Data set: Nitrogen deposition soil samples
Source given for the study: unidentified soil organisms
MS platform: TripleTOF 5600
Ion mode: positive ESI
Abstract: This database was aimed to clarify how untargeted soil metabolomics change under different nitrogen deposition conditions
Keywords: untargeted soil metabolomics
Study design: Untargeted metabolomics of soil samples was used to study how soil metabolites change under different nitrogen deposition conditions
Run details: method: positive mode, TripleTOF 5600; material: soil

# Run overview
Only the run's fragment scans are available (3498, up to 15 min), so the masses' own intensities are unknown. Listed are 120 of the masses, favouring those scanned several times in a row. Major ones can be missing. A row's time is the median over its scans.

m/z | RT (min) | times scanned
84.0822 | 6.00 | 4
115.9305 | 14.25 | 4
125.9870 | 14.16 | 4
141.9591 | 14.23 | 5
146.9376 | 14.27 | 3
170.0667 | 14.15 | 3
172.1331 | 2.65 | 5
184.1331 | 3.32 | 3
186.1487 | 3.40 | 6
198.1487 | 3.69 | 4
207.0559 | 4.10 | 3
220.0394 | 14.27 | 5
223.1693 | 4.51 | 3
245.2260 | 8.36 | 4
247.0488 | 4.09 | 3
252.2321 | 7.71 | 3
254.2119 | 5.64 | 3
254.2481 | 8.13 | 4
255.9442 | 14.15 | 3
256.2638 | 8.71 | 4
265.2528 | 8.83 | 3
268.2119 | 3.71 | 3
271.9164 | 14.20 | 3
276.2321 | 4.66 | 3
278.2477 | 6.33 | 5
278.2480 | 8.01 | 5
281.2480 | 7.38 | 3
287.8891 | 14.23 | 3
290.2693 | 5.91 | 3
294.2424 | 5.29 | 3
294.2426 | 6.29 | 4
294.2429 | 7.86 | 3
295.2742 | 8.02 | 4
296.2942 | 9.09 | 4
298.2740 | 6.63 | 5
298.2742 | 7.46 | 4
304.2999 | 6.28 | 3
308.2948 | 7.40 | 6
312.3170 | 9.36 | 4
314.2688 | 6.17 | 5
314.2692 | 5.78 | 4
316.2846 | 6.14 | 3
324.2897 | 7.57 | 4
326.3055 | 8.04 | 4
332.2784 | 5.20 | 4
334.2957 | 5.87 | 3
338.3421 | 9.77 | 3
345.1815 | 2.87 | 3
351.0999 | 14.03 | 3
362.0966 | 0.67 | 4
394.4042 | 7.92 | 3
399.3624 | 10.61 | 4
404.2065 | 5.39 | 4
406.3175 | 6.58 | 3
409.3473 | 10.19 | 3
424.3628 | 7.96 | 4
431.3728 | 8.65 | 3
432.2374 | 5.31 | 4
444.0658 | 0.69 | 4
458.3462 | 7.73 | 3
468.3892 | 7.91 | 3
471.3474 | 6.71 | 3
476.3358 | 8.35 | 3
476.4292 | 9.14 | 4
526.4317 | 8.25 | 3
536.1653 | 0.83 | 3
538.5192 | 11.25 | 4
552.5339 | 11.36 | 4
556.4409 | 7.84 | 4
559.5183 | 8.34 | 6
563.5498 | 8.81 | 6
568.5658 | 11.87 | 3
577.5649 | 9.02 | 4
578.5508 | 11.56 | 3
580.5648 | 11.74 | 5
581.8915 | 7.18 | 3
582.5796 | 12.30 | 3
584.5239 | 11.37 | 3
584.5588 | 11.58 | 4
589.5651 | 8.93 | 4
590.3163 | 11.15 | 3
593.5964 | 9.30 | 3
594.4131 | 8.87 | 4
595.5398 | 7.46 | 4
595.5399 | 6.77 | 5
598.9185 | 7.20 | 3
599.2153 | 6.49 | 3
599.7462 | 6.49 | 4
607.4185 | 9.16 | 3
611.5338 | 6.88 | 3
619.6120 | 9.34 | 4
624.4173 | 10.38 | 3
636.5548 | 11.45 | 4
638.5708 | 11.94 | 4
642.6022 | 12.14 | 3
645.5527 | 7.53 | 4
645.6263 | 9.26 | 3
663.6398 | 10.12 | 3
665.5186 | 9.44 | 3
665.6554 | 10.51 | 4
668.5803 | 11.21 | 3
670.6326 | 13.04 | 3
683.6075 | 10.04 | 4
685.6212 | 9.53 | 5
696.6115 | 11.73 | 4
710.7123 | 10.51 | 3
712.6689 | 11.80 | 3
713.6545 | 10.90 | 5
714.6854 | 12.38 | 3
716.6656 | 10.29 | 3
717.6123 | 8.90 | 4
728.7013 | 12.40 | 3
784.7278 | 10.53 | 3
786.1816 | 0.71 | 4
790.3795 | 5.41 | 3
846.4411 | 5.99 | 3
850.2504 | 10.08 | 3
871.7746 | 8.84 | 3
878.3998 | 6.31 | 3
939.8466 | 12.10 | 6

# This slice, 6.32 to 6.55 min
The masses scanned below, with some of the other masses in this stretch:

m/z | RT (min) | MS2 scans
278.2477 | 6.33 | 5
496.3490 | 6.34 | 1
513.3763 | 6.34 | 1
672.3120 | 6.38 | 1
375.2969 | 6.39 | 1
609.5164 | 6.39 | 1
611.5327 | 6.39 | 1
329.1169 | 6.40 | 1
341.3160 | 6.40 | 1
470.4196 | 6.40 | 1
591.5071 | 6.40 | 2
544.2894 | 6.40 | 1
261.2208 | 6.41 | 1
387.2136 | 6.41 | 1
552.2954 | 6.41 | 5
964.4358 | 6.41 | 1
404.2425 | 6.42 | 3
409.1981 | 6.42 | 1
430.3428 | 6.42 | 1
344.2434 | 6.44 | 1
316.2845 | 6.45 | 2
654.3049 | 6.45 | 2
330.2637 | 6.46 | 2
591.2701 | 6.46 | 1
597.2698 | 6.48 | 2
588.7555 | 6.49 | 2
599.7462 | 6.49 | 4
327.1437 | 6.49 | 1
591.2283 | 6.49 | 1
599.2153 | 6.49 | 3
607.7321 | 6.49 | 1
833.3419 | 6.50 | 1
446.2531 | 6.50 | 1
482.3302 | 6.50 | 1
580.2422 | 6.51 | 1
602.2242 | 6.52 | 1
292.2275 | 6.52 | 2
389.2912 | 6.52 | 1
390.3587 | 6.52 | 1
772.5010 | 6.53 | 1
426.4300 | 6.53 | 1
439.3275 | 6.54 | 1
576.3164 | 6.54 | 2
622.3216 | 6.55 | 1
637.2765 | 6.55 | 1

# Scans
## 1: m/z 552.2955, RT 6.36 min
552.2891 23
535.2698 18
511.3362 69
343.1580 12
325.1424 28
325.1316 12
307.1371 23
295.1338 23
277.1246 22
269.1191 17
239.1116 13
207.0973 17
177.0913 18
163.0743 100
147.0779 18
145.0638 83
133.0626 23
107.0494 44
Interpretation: C32H42NO7+; most likely C32H38O7 as [M+NH4]+. No structure assigned.
Peaks: 107.0494: C7H7O+ | 145.0638: C10H9O+ | 163.0743: C10H11O2+ | 177.0913: C11H13O2+ | 239.1116: C9H19O7+ | 269.1191: C17H17O3+ | 277.1246: C19H17O2+ | 295.1338: C19H19O3+ | 325.1424: C20H21O4+ | 535.2698: C32H39O7+ (NH3 lost) | 552.2891: C32H42NO7+ precursor

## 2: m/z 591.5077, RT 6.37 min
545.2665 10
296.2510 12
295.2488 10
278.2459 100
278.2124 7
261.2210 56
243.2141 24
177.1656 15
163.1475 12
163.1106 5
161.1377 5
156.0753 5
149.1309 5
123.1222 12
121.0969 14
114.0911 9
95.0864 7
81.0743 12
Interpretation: Best ion formula, uncertain: C36H67N2O4+.
Peaks: 95.0864: C7H11+ | 114.0911: C6H12NO+ | 121.0969: C4H13N2O2+ | 163.1106: C11H15O+ | 163.1475: C12H19+ | 261.2210: C18H29O+ | 278.2124: C17H28NO2+ | 278.2459: C18H32NO+

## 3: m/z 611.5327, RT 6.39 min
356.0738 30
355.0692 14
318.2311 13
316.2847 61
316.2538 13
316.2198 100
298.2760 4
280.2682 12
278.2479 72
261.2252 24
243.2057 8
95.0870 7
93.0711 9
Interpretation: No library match. No formula scored well. Fragments with one fitting formula: 95.0870 C7H11+, 93.0711 C7H9+.

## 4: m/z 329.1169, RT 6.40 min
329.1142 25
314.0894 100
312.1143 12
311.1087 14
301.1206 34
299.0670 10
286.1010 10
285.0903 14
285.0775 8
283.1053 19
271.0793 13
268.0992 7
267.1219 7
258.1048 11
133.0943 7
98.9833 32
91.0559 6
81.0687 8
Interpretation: Best ion formula, uncertain: C22H17O3+. Some main peaks are unassigned, so the spectrum may be mixed.

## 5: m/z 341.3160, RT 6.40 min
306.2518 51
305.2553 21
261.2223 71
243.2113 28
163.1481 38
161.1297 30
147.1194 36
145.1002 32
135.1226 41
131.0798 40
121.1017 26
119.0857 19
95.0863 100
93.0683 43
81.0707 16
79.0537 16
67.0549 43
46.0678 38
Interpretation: Tentatively the lipid NAE 18:2 (C20H37NO2, [M+NH4]+).
Peaks: 67.0549: C5H7+ | 79.0537: C6H7+ | 81.0707: C6H9+ | 93.0683: C7H9+ | 95.0863: C7H11+ | 119.0857: C9H11+ | 121.1017: C9H13+ | 145.1002: C11H13+ | 161.1297: C7H17N2O2+ (C13H24 lost) | 163.1481: C12H19+

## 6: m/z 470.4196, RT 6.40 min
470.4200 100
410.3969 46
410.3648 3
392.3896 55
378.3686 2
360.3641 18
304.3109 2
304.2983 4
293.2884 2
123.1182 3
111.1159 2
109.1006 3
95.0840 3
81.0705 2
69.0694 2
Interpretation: C28H56NO4+; most likely C28H55NO4 as [M+H]+. No structure assigned.
Peaks: 81.0705: C6H9+ | 95.0840: C7H11+ | 109.1006: C8H13+ | 123.1182: C9H15+ | 360.3641: C25H46N+ | 392.3896: C26H50NO+ (C2H6O3 lost) | 410.3648: C25H48NO3+ (C3H8O lost) | 410.3969: C26H52NO2+ (C2H4O2 lost) | 470.4200: C28H56NO4+ precursor

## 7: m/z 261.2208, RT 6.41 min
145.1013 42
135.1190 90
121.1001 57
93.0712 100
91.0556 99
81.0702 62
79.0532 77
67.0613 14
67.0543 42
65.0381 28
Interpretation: Composition C18H29O+; not identified further.
Peaks: 65.0381: C5H5+ (C13H24O lost) | 67.0543: C5H7+ (C13H22O lost) | 79.0532: C6H7+ (C12H22O lost) | 81.0702: C6H9+ (C12H20O lost) | 91.0556: C7H7+ (C11H22O lost) | 93.0712: C7H9+ (C11H20O lost) | 121.1001: C9H13+ (C9H16O lost) | 145.1013: C11H13+ (C7H16O lost)

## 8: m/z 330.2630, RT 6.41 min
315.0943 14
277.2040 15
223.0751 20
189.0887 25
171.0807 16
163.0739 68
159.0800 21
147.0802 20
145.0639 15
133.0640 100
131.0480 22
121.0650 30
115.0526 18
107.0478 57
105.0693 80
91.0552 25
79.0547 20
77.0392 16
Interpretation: Best ion formula, uncertain: C18H36NO4+.
Peaks: 77.0392: C6H5+ | 79.0547: C6H7+ | 91.0552: C7H7+ | 105.0693: C8H9+ | 107.0478: C7H7O+ | 121.0650: C8H9O+ | 131.0480: C9H7O+ | 133.0640: C9H9O+ | 145.0639: C10H9O+ | 147.0802: C10H11O+ | 159.0800: C11H11O+ | 163.0739: C10H11O2+

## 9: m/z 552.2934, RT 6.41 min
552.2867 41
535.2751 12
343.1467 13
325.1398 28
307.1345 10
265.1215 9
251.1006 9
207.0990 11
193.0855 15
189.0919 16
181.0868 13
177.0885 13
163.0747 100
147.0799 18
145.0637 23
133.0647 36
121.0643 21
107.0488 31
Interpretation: Best ion formula, uncertain: C32H42NO7+.
Peaks: 107.0488: C7H7O+ | 121.0643: C8H9O+ | 133.0647: C9H9O+ | 145.0637: C10H9O+ | 147.0799: C10H11O+ | 163.0747: C10H11O2+ | 181.0868: C10H13O3+ | 189.0919: C12H13O2+ | 193.0855: C11H13O3+ | 265.1215: C18H17O2+ | 307.1345: C20H19O3+

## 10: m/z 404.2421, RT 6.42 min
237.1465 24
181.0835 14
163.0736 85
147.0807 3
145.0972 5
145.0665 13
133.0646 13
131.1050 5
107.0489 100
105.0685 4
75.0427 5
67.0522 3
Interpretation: Composition C23H34NO5+; not identified further. This scan alone may not settle the call.
Peaks: 75.0427: C3H7O2+ | 107.0489: C7H7O+ | 133.0646: C9H9O+ | 237.1465: C14H21O3+ (C9H13NO2 lost)

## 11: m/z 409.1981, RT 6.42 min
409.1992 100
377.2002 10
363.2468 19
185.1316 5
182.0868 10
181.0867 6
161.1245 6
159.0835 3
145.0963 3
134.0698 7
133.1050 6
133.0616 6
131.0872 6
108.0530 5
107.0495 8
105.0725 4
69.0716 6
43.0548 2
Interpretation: Composition C23H30NaO5+; not identified further. Another ion of the same compound would help confirm this.

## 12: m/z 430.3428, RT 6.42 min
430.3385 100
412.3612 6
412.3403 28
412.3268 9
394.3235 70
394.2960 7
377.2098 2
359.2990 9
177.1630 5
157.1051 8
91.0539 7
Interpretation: Best ion formula, uncertain: C26H44N3O2+.
Peaks: 91.0539: C7H7+ | 177.1630: C13H21+ | 394.3235: C26H40N3+ (2 H2O lost) | 430.3385: C26H44N3O2+ precursor

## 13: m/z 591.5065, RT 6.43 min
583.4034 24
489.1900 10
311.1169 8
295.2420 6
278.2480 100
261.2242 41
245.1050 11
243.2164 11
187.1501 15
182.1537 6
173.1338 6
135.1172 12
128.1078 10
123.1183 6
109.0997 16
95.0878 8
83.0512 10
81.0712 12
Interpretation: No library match. No formula scored well. Fragments with one fitting formula: 135.1172 C10H15+, 81.0712 C6H9+.

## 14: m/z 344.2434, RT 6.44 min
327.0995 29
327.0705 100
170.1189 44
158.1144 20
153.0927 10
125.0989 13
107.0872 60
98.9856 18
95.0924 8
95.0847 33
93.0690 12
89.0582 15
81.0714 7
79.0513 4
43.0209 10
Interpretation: Best ion formula, uncertain: C18H34NO5+. Some main peaks are unassigned, so the spectrum may be mixed.

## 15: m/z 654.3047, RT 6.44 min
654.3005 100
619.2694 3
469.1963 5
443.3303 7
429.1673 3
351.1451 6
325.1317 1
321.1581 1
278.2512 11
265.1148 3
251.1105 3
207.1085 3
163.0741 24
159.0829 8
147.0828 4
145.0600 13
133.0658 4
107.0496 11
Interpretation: C39H44NO8+; most likely C39H40O8 as [M+NH4]+. No structure assigned. This scan alone may not settle the call.
Peaks: 107.0496: C7H7O+ | 133.0658: C9H9O+ | 163.0741: C10H11O2+ | 251.1105: C10H19O7+ | 351.1451: C18H23O7+ | 429.1673: C27H25O5+ | 619.2694: C39H39O7+ (H2O + NH3 lost) | 654.3005: C39H44NO8+ precursor

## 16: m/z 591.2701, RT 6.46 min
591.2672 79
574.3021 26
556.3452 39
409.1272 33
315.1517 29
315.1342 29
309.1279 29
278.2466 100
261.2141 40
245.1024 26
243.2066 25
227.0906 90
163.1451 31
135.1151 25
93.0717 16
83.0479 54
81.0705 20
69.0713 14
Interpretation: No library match. No formula scored well. Fragments with one fitting formula: 81.0705 C6H9+, 69.0713 C5H9+.

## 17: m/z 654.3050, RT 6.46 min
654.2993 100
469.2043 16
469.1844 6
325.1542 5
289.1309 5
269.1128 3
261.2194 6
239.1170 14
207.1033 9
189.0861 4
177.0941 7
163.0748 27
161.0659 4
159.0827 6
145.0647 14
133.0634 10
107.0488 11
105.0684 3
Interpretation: Composition C39H44NO8+; not identified further. This scan alone may not settle the call.
Peaks: 105.0684: C8H9+ | 107.0488: C7H7O+ | 133.0634: C9H9O+ | 145.0647: C10H9O+ | 163.0748: C10H11O2+ | 207.1033: C12H15O3+ | 261.2194: C18H29O+ | 469.1844: C26H29O8+ (C13H15N lost) | 469.2043: C30H29O5+ (C9H15NO3 lost) | 654.2993: C39H44NO8+ precursor

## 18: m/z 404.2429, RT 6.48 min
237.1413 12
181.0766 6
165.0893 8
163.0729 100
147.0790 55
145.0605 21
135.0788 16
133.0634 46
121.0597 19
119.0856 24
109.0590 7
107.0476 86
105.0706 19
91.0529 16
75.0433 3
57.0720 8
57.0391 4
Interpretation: Composition C23H34NO5+; not identified further.
Peaks: 91.0529: C7H7+ | 105.0706: C8H9+ | 107.0476: C7H7O+ | 119.0856: C9H11+ | 133.0634: C9H9O+ | 147.0790: C10H11O+

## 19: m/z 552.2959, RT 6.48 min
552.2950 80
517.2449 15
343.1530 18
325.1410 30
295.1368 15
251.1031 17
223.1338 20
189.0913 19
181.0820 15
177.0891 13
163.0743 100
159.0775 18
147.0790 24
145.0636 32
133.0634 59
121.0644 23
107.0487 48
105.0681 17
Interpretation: Best ion formula, uncertain: C32H42NO7+.
Peaks: 107.0487: C7H7O+ | 121.0644: C8H9O+ | 133.0634: C9H9O+ | 145.0636: C10H9O+ | 147.0790: C10H11O+ | 163.0743: C10H11O2+ | 189.0913: C12H13O2+ | 223.1338: C13H19O3+ | 325.1410: C20H21O4+ | 343.1530: C20H23O5+ | 552.2950: C32H42NO7+ precursor

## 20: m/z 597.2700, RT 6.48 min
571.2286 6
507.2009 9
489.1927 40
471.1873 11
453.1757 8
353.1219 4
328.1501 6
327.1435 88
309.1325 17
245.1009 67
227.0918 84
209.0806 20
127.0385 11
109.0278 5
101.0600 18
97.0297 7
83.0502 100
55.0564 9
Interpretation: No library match. No formula scored well. Fragments with one fitting formula: 97.0297 C5H5O2+, 83.0502 C5H7O+.

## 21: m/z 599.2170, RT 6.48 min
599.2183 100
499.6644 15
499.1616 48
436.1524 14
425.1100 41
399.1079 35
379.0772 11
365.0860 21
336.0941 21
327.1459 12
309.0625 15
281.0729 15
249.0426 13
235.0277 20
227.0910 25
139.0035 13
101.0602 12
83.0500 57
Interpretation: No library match. No formula scored well. Fragments with one fitting formula: 83.0500 C5H7O+.

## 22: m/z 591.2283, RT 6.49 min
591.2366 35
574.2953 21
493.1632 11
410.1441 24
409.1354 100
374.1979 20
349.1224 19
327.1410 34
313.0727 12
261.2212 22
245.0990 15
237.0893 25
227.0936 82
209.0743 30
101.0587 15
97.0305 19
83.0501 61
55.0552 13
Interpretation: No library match. No formula scored well. Fragments with one fitting formula: 83.0501 C5H7O+, 55.0552 C4H7+.

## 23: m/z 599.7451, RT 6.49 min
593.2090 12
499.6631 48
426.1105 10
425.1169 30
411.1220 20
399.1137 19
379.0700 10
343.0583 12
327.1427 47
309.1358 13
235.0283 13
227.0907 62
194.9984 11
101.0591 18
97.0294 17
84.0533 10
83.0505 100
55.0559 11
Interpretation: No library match. No formula scored well. Fragments with one fitting formula: 97.0294 C5H5O2+, 83.0505 C5H7O+.

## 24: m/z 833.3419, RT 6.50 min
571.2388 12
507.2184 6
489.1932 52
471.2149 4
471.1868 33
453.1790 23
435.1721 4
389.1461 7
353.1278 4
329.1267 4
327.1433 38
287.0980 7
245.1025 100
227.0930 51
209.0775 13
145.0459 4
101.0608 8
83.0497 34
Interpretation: Best ion formula, uncertain: C38H57O20+.
Peaks: 83.0497: C5H7O+ | 101.0608: C5H9O2+ | 227.0930: C11H15O5+ | 245.1025: C11H17O6+ | 287.0980: C9H19O10+ | 327.1433: C16H23O7+ | 389.1461: C17H25O10+ | 471.1868: C22H31O11+ | 489.1932: C22H33O12+ | 507.2184: C26H35O10+ | 571.2388: C27H39O13+

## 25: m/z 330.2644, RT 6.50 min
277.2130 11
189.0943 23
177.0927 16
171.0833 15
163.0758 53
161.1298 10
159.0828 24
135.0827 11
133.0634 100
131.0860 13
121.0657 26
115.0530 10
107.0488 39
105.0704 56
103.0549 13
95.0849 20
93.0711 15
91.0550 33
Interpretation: Best ion formula, uncertain: C18H36NO4+.
Peaks: 91.0550: C7H7+ | 93.0711: C7H9+ | 95.0849: C7H11+ | 103.0549: C8H7+ | 105.0704: C8H9+ | 107.0488: C7H7O+ | 115.0530: C9H7+ | 121.0657: C8H9O+ | 131.0860: C10H11+ | 133.0634: C9H9O+ | 163.0758: C10H11O2+

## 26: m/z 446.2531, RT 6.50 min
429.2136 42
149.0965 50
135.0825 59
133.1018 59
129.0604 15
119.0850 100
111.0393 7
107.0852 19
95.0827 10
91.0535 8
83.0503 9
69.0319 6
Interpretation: C25H36NO6+; most likely C25H32O6 as [M+NH4]+. No structure assigned.
Chance of each structure for C25H32O6 [M+NH4]+: 0.12 Cc1ccc(C2OC3COC(c4ccc(C(C)C)cc4)OC3C(C(O)CO)O2)cc1C | 0.04 Cc1ccc(C2OCC3OC(c4ccc(C(C)C)cc4)OC(C(O)CO)C3O2)cc1C | 0.84 none of these
Peaks: 83.0503: C5H7O+ | 91.0535: C7H7+ | 107.0852: C8H11+ | 119.0850: C9H11+ | 133.1018: C10H13+ | 149.0965: C10H13O+

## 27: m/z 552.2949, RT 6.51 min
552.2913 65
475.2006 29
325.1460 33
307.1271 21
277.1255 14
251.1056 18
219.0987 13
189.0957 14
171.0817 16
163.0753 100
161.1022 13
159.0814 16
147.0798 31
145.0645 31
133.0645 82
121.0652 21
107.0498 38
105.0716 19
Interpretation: Best ion formula, uncertain: C32H42NO7+.
Peaks: 107.0498: C7H7O+ | 121.0652: C8H9O+ | 133.0645: C9H9O+ | 145.0645: C10H9O+ | 147.0798: C10H11O+ | 159.0814: C11H11O+ | 163.0753: C10H11O2+ | 171.0817: C12H11O+ | 251.1056: C17H15O2+ | 277.1255: C12H21O7+ | 325.1460: C20H21O4+ | 552.2913: C32H42NO7+ precursor

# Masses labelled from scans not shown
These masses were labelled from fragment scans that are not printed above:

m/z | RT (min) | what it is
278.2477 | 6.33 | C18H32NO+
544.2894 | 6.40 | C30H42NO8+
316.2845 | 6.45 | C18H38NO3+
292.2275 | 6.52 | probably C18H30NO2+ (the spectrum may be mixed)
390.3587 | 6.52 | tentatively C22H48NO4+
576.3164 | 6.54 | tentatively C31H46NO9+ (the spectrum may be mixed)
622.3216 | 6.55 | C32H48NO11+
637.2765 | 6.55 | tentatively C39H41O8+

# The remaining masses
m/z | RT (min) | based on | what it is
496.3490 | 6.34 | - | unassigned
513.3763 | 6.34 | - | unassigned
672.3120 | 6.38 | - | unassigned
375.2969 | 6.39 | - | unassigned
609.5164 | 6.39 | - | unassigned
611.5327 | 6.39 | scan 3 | unassigned
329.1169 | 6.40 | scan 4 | tentatively C22H17O3+ (the spectrum may be mixed)
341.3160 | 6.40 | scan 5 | tentatively NAE 18:2, C20H37NO2 [M+NH4]+
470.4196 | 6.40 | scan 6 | probably C28H55NO4 [M+H]+
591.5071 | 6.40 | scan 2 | tentatively C36H67N2O4+
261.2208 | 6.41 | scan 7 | C18H29O+
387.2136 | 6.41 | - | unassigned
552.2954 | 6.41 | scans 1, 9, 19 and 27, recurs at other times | probably C32H38O7 [M+NH4]+ (perhaps background, or a peak's tail)
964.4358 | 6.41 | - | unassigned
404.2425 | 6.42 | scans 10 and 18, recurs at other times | probably C23H34NO5+ (perhaps background, or a peak's tail)
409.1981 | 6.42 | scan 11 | probably C23H30NaO5+
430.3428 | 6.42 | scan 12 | tentatively C26H44N3O2+
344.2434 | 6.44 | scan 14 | tentatively C18H34NO5+ (the spectrum may be mixed)
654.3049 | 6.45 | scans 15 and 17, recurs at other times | probably C39H40O8 [M+NH4]+ (perhaps background, or a peak's tail)
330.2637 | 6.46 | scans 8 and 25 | tentatively C18H36NO4+
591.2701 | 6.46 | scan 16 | unassigned
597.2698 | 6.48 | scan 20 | unassigned
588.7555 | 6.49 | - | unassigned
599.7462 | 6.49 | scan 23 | unassigned
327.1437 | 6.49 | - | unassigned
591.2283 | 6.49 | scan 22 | unassigned
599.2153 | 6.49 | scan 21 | unassigned
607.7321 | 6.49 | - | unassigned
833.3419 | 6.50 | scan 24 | tentatively C38H57O20+
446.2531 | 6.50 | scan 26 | probably C25H32O6 [M+NH4]+
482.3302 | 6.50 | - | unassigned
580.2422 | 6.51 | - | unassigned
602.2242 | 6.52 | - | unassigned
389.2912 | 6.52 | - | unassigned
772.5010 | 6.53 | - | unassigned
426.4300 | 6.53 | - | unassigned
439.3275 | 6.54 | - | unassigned